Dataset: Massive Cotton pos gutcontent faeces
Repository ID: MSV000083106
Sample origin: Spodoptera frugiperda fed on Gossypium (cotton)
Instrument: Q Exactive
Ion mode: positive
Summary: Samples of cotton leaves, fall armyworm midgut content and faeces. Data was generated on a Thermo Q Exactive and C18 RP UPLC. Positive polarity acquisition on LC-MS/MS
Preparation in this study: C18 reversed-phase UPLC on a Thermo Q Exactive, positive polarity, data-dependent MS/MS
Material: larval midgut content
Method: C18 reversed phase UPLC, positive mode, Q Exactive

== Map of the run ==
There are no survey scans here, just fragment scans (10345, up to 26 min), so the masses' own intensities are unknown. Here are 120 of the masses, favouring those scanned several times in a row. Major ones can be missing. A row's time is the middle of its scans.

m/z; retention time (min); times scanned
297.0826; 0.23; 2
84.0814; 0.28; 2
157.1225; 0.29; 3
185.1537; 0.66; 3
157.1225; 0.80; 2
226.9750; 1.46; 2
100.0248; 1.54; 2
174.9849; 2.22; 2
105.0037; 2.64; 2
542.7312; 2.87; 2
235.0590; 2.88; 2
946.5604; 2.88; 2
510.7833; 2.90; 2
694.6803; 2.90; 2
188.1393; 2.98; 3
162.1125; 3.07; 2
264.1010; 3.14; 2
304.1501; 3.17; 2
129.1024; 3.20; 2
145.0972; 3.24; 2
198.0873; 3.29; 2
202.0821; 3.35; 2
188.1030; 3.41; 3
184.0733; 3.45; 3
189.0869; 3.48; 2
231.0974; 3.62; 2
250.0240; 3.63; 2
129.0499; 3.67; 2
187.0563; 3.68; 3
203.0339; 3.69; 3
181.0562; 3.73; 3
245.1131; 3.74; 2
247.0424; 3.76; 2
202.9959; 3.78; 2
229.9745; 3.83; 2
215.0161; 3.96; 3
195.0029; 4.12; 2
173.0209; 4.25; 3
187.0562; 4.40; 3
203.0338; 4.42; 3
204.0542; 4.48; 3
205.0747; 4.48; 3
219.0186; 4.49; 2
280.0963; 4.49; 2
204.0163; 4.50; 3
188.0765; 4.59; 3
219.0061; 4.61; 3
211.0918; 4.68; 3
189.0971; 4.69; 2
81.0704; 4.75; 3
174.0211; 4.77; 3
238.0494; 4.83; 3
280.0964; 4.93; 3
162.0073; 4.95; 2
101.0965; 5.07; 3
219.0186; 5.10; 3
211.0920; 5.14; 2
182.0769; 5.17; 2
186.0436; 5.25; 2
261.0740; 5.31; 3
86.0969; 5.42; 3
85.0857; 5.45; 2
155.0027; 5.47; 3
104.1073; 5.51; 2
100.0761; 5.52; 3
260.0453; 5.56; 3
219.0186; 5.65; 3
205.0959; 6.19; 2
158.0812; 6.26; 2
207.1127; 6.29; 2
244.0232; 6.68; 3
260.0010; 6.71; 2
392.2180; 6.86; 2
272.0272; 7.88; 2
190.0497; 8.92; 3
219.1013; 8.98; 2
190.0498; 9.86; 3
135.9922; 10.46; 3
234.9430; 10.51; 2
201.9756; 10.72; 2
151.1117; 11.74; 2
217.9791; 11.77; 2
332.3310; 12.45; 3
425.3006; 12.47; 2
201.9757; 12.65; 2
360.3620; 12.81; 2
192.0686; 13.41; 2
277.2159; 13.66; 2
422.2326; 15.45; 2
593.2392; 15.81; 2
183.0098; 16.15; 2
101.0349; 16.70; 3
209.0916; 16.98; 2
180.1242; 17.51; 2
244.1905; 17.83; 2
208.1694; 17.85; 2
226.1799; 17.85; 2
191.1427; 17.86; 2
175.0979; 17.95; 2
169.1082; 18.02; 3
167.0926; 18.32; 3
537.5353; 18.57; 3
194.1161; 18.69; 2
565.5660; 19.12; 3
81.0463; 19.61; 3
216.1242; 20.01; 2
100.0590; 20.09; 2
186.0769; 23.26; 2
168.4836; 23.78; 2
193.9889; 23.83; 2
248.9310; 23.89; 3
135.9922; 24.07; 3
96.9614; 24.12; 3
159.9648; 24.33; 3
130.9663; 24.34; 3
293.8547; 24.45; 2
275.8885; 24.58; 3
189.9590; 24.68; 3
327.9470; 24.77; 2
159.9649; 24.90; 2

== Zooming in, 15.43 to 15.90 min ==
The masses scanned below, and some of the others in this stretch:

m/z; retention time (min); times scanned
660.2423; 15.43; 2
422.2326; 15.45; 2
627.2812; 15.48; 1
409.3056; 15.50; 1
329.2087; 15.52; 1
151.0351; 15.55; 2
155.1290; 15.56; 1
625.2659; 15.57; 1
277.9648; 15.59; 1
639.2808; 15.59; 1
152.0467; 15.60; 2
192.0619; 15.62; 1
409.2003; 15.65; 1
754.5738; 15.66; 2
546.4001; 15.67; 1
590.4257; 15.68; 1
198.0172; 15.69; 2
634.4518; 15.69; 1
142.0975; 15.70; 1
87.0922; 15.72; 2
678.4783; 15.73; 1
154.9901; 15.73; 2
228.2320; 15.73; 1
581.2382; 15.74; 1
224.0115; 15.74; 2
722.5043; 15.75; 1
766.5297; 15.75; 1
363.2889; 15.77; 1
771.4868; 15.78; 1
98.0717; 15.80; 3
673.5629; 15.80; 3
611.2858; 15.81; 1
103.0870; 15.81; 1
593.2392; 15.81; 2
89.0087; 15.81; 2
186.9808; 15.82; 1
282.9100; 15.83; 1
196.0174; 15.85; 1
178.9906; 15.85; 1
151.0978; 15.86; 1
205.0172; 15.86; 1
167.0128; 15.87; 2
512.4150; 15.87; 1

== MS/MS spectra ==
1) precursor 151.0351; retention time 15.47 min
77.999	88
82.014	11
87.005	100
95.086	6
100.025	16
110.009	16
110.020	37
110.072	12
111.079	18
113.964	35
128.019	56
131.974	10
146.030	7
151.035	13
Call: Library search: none. Formula: undetermined.

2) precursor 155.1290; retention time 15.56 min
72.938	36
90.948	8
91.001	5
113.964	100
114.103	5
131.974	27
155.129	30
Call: Ion formula C7H15N4+; adduct and structure open. A better scan would help confirm this. Much of the strong signal is not assigned to this ion.

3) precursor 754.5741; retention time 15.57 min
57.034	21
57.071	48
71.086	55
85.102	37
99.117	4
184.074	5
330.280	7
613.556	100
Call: Ion formula probably C43H81NO7P+. Estimated probability 0.86. Class: Glycerophospholipids.
Peak assignments:
- 57.034: C3H5O+
- 57.071: C4H9+
- 71.086: C5H11+
- 85.102: C6H13+
- 99.117: C7H15+
- 184.074: C5H15NO4P+
- 330.280: C22H36NO+
- 613.556: C41H73O3+

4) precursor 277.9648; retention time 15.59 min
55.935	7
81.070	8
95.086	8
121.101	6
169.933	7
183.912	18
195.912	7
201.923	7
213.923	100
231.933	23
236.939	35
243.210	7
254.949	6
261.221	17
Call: Reads as inorganic or metal-containing ion. Estimated probability 0.80.

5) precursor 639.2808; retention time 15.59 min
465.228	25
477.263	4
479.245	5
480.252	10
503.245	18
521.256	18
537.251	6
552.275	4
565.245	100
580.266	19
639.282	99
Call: Ion formula probably C36H39N4O7+. Estimated probability 0.61.
Peak assignments:
- 480.252: C27H34N3O5+
- 537.251: C32H33N4O4+
- 565.245: C33H33N4O5+
- 639.282: C36H39N4O7+ precursor

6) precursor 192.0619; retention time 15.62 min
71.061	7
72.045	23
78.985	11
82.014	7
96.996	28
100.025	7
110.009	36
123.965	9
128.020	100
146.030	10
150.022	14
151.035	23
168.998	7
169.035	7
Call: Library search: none. Formula: undetermined. Small ions: 72.045 C3H6NO+.

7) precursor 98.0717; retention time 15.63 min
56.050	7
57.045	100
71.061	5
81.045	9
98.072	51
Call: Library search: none. Formula: undetermined. Small ions: 81.045 C4H5N2+, 71.061 C3H7N2+, 57.045 C2H5N2+, 56.050 C3H6N+.

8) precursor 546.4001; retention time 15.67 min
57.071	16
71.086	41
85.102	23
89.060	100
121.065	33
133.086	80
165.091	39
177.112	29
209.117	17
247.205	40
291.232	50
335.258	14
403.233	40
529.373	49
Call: Tentatively CCCCCCCCCc1ccc(OCCOCCOCCOCCOCCOCCOCCO)cc1 (C29H52O8, [M+NH4]+). Estimated probability 0.54. Class: Phenol ethers.
Peak assignments:
- 57.071: C4H9+
- 71.086: C5H11+
- 85.102: C6H13+
- 121.065: C8H9O+
- 165.091: C10H13O2+
- 209.117: C12H17O3+
- 291.232: C19H31O2+
- 403.233: C20H35O8+
Candidates for C29H52O8 [M+NH4]+, with the chance of each:
- 0.54 CCCCCCCCCc1ccc(OCCOCCOCCOCCOCCOCCOCCO)cc1
- 0.09 CCCCCCC(C)(C)c1ccc(OCCOCCOCCOCCOCCOCCOCCO)cc1
- 0.04 CCC(C)CCC(CC)c1ccc(OCCOCCOCCOCCOCCOCCOCCO)cc1
- 0.33 something else

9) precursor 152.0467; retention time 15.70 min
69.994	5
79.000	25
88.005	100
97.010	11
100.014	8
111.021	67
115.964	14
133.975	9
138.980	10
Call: Ion formula probably C4H11NO3P+. Another ion of the same compound would help confirm this. Much of the strong signal is not assigned to this ion.

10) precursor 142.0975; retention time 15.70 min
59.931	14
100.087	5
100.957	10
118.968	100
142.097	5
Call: Ion formula C6H12N3O+; adduct and structure open. Another ion of the same compound would help confirm this. Much of the strong signal is not assigned to this ion.

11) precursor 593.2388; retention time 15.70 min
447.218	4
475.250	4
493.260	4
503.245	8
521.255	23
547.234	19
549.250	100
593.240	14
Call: Ion formula probably C34H33N4O6+. Another ion of the same compound would help confirm this. Estimated probability 0.64.
Peak assignments:
- 475.250: C31H31N4O+
- 493.260: C31H33N4O2+
- 503.245: C32H31N4O2+
- 521.255: C32H33N4O3+
- 547.234: C33H31N4O4+
- 549.250: C33H33N4O4+
- 593.240: C34H33N4O6+ precursor

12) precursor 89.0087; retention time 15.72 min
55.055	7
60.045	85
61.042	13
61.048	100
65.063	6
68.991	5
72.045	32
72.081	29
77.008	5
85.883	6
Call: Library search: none. Formula: undetermined.

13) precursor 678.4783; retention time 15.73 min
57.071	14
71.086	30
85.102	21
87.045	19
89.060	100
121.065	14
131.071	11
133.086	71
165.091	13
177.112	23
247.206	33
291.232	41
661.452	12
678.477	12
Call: Tentatively CCCCCCCCCc1ccc(OCCOCCOCCOCCOCCOCCOCCOCCOCCOCCO)cc1 or a related isomer (C35H64O11, [M+NH4]+). Estimated probability 0.52.
Peak assignments:
- 57.071: C4H9+
- 71.086: C5H11+
- 85.102: C6H13+
- 87.045: C4H7O2+
- 89.060: C4H9O2+
- 121.065: C8H9O+
- 131.071: C6H11O3+
- 133.086: C6H13O3+
- 165.091: C10H13O2+
- 177.112: C8H17O4+
- 247.206: C17H27O+
- 661.452: C35H65O11+
- 678.477: C35H68NO11+ precursor
Candidates for C35H64O11 [M+NH4]+, with the chance of each:
- 0.14 CCCCCCCCCc1ccc(OCCOCCOCCOCCOCCOCCOCCOCCOCCOCCO)cc1
- 0.14 CCCCCCC(C)(C)c1ccc(OCCOCCOCCOCCOCCOCCOCCOCCOCCOCCO)cc1
- 0.06 CC(C)CC(C)CC(C)c1ccc(OCCOCCOCCOCCOCCOCCOCCOCCOCCOCCO)cc1
- 0.66 something else

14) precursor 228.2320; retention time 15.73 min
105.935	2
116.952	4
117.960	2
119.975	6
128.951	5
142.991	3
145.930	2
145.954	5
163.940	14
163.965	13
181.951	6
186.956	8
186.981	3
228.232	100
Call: Ion formula probably C14H30NO+. The call may need more than this one scan.

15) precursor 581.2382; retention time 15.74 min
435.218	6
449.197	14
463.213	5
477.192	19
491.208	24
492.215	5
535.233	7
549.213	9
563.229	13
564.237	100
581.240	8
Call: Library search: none. Formula: undetermined. Mass differences fit H2O to 563.229, C5H8O4 to 449.197.

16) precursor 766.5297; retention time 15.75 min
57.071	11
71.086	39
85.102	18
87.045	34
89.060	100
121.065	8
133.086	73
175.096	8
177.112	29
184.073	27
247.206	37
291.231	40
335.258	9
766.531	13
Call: Tentatively CCCCCCCCCc1ccc(OCCOCCOCCOCCOCCOCCOCCOCCOCCOCCOCCOCCO)cc1 or a related isomer (C39H72O13, [M+NH4]+). Estimated probability 0.52.
Peak assignments:
- 57.071: C4H9+
- 71.086: C5H11+
- 85.102: C6H13+
- 87.045: C4H7O2+
- 89.060: C4H9O2+
- 121.065: C8H9O+
- 133.086: C6H13O3+
- 175.096: C8H15O4+
- 177.112: C8H17O4+
- 335.258: C21H35O3+
- 766.531: C39H76NO13+ precursor
Candidates for C39H72O13 [M+NH4]+, with the chance of each:
- 0.26 CCCCCCCCCc1ccc(OCCOCCOCCOCCOCCOCCOCCOCCOCCOCCOCCOCCO)cc1
- 0.04 CCCCCCC(C)(C)c1ccc(OCCOCCOCCOCCOCCOCCOCCOCCOCCOCCOCCOCCO)cc1
- 0.70 something else

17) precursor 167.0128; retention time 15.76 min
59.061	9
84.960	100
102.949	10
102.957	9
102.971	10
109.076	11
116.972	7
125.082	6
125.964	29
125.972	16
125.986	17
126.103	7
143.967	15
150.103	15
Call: Reads as inorganic or metal-containing ion. Estimated probability 0.80.

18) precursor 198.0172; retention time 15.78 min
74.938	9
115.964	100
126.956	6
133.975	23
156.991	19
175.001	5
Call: Reads as inorganic or metal-containing ion. Estimated probability 0.80.

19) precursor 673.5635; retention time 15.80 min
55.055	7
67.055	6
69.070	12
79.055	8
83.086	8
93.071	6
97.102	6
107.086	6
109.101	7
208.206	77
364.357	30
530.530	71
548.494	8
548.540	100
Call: Likely formula C38H77N2O5P ([M+H]+, ion C38H78N2O5P+). Estimated probability 0.81.
Peak assignments:
- 55.055: C4H7+
- 67.055: C5H7+
- 69.070: C5H9+
- 79.055: C6H7+
- 83.086: C6H11+
- 93.071: C7H9+
- 97.102: C7H13+
- 107.086: C8H11+
- 109.101: C8H13+
- 208.206: C14H26N+
- 530.530: C36H68NO+
- 548.540: C36H70NO2+
Candidates for C38H77N2O5P [M+H]+, with the chance of each:
- 0.15 CCCCCCCCCCCC=CC(O)C(COP(=O)(O)CCN)NC(=O)CCCCCCCCCCCCCCCCCCC (in silico)
- 0.03 CCCCCCCCCC=CC(O)C(COP(=O)(O)CCN)NC(=O)CCCCCCCCCCCCCCCCCCCCC (in silico)
- 0.82 something else

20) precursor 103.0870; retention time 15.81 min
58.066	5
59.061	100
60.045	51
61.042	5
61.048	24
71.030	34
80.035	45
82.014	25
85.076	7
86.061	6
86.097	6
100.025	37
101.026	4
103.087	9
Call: Likely formula C4H10N2O ([M+H]+, ion C4H11N2O+). Much of the strong signal is not assigned to this ion.

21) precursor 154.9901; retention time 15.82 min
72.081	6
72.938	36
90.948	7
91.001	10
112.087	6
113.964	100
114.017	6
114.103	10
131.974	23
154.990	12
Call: Likely iron adduct ion: FeC4H7N2O+. Estimated probability 0.91.

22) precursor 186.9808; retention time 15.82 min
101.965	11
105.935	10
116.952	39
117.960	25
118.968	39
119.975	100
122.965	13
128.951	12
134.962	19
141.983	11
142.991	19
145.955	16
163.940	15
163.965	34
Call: Reads as inorganic or metal-containing ion. Estimated probability 0.80.

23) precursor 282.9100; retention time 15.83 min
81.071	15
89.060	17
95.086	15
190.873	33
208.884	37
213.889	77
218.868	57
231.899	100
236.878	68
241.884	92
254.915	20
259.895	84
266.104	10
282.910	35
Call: Reads as inorganic or metal-containing ion. Estimated probability 0.80.

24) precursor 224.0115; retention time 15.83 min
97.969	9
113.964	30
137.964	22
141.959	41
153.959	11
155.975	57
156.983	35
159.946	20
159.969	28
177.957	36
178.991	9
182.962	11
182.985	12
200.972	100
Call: Reads as inorganic or metal-containing ion. Estimated probability 0.80.

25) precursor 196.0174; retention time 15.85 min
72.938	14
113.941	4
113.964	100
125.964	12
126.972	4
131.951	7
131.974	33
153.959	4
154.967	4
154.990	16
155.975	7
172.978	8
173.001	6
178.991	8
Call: Reads as inorganic or metal-containing ion. Estimated probability 0.80.

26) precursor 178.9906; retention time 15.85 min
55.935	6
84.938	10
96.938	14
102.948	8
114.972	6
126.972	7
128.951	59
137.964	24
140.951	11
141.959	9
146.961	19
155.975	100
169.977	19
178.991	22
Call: Reads as inorganic or metal-containing ion. Estimated probability 0.80.

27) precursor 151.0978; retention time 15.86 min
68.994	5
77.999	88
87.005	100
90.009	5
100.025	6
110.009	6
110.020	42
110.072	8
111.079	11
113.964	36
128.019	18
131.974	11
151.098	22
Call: Ion formula C7H11N4+; adduct and structure open. A better scan would help confirm this. Much of the strong signal is not assigned to this ion.

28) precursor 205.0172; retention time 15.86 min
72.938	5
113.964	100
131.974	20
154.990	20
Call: Reads as inorganic or metal-containing ion. Estimated probability 0.80.

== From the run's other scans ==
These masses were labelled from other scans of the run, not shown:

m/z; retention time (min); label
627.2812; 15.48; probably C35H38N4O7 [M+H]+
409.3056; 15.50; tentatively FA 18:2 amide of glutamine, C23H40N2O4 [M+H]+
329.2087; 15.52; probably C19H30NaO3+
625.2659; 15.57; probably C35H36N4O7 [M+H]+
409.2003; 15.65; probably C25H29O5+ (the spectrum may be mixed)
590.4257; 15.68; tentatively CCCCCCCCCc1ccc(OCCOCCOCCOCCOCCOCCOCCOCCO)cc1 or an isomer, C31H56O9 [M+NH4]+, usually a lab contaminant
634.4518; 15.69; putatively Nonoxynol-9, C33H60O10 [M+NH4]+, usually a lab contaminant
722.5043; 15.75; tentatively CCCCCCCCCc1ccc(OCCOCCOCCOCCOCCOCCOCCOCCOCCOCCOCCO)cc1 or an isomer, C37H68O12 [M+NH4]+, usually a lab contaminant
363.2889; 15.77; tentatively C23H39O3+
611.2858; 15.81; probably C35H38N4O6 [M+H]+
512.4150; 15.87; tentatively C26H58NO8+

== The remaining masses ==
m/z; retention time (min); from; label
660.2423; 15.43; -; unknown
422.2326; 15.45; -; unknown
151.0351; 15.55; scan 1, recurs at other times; unknown (perhaps background, or a peak's tail)
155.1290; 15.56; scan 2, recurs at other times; probably C7H15N4+ (the spectrum may be mixed) (perhaps background, or a peak's tail)
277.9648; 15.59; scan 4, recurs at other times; probably an inorganic or metal-containing ion (perhaps background, or a peak's tail)
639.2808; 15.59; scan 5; tentatively C36H39N4O7+
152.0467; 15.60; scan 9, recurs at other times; tentatively C4H11NO3P+ (the spectrum may be mixed) (perhaps background, or a peak's tail)
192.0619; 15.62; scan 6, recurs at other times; unknown (perhaps background, or a peak's tail)
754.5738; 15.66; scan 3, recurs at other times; tentatively C43H81NO7P+ (perhaps background, or a peak's tail)
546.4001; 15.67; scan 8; tentatively CCCCCCCCCc1ccc(OCCOCCOCCOCCOCCOCCOCCO)cc1, C29H52O8 [M+NH4]+, usually a lab contaminant
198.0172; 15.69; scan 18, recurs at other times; probably an inorganic or metal-containing ion (perhaps background, or a peak's tail)
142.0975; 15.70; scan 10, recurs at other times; probably C6H12N3O+ (the spectrum may be mixed) (perhaps background, or a peak's tail)
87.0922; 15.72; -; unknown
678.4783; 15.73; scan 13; tentatively CCCCCCCCCc1ccc(OCCOCCOCCOCCOCCOCCOCCOCCOCCOCCO)cc1 or an isomer, C35H64O11 [M+NH4]+, usually a lab contaminant
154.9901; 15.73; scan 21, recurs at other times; probably an iron adduct ion (perhaps background, or a peak's tail)
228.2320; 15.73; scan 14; tentatively C14H30NO+
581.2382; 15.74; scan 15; unknown
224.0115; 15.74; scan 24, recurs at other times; probably an inorganic or metal-containing ion (perhaps background, or a peak's tail)
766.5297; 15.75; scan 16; tentatively CCCCCCCCCc1ccc(OCCOCCOCCOCCOCCOCCOCCOCCOCCOCCOCCOCCO)cc1 or an isomer, C39H72O13 [M+NH4]+, usually a lab contaminant
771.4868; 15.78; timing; probably [M+Na]+ of the molecule that gives 766.5297 (C39H72O13), usually a lab contaminant
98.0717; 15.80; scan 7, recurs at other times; unknown (perhaps background, or a peak's tail)
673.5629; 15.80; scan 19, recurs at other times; probably C38H77N2O5P [M+H]+ (perhaps background, or a peak's tail)
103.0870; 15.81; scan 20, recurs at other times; probably C4H10N2O [M+H]+ (the spectrum may be mixed) (perhaps background, or a peak's tail)
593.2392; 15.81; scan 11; tentatively C34H33N4O6+
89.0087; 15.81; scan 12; unknown
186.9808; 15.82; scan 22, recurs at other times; probably an inorganic or metal-containing ion (perhaps background, or a peak's tail)
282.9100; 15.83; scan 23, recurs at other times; probably an inorganic or metal-containing ion (perhaps background, or a peak's tail)
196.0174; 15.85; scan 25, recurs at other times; probably an inorganic or metal-containing ion (perhaps background, or a peak's tail)
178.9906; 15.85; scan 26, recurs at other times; probably an inorganic or metal-containing ion (perhaps background, or a peak's tail)
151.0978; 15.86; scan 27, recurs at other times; probably C7H11N4+ (the spectrum may be mixed) (perhaps background, or a peak's tail)
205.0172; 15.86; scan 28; probably an inorganic or metal-containing ion
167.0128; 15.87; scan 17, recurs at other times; probably an inorganic or metal-containing ion (perhaps background, or a peak's tail)

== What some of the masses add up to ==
- At 15.75 min, 2 masses probably come from one molecule, tentatively CCCCCCCCCc1ccc(OCCOCCOCCOCCOCCOCCOCCOCCOCCOCCOCCOCCO)cc1 or an isomer (C39H72O13), usually a lab contaminant: 766.5297 [M+NH4]+ and 771.4868 [M+Na]+.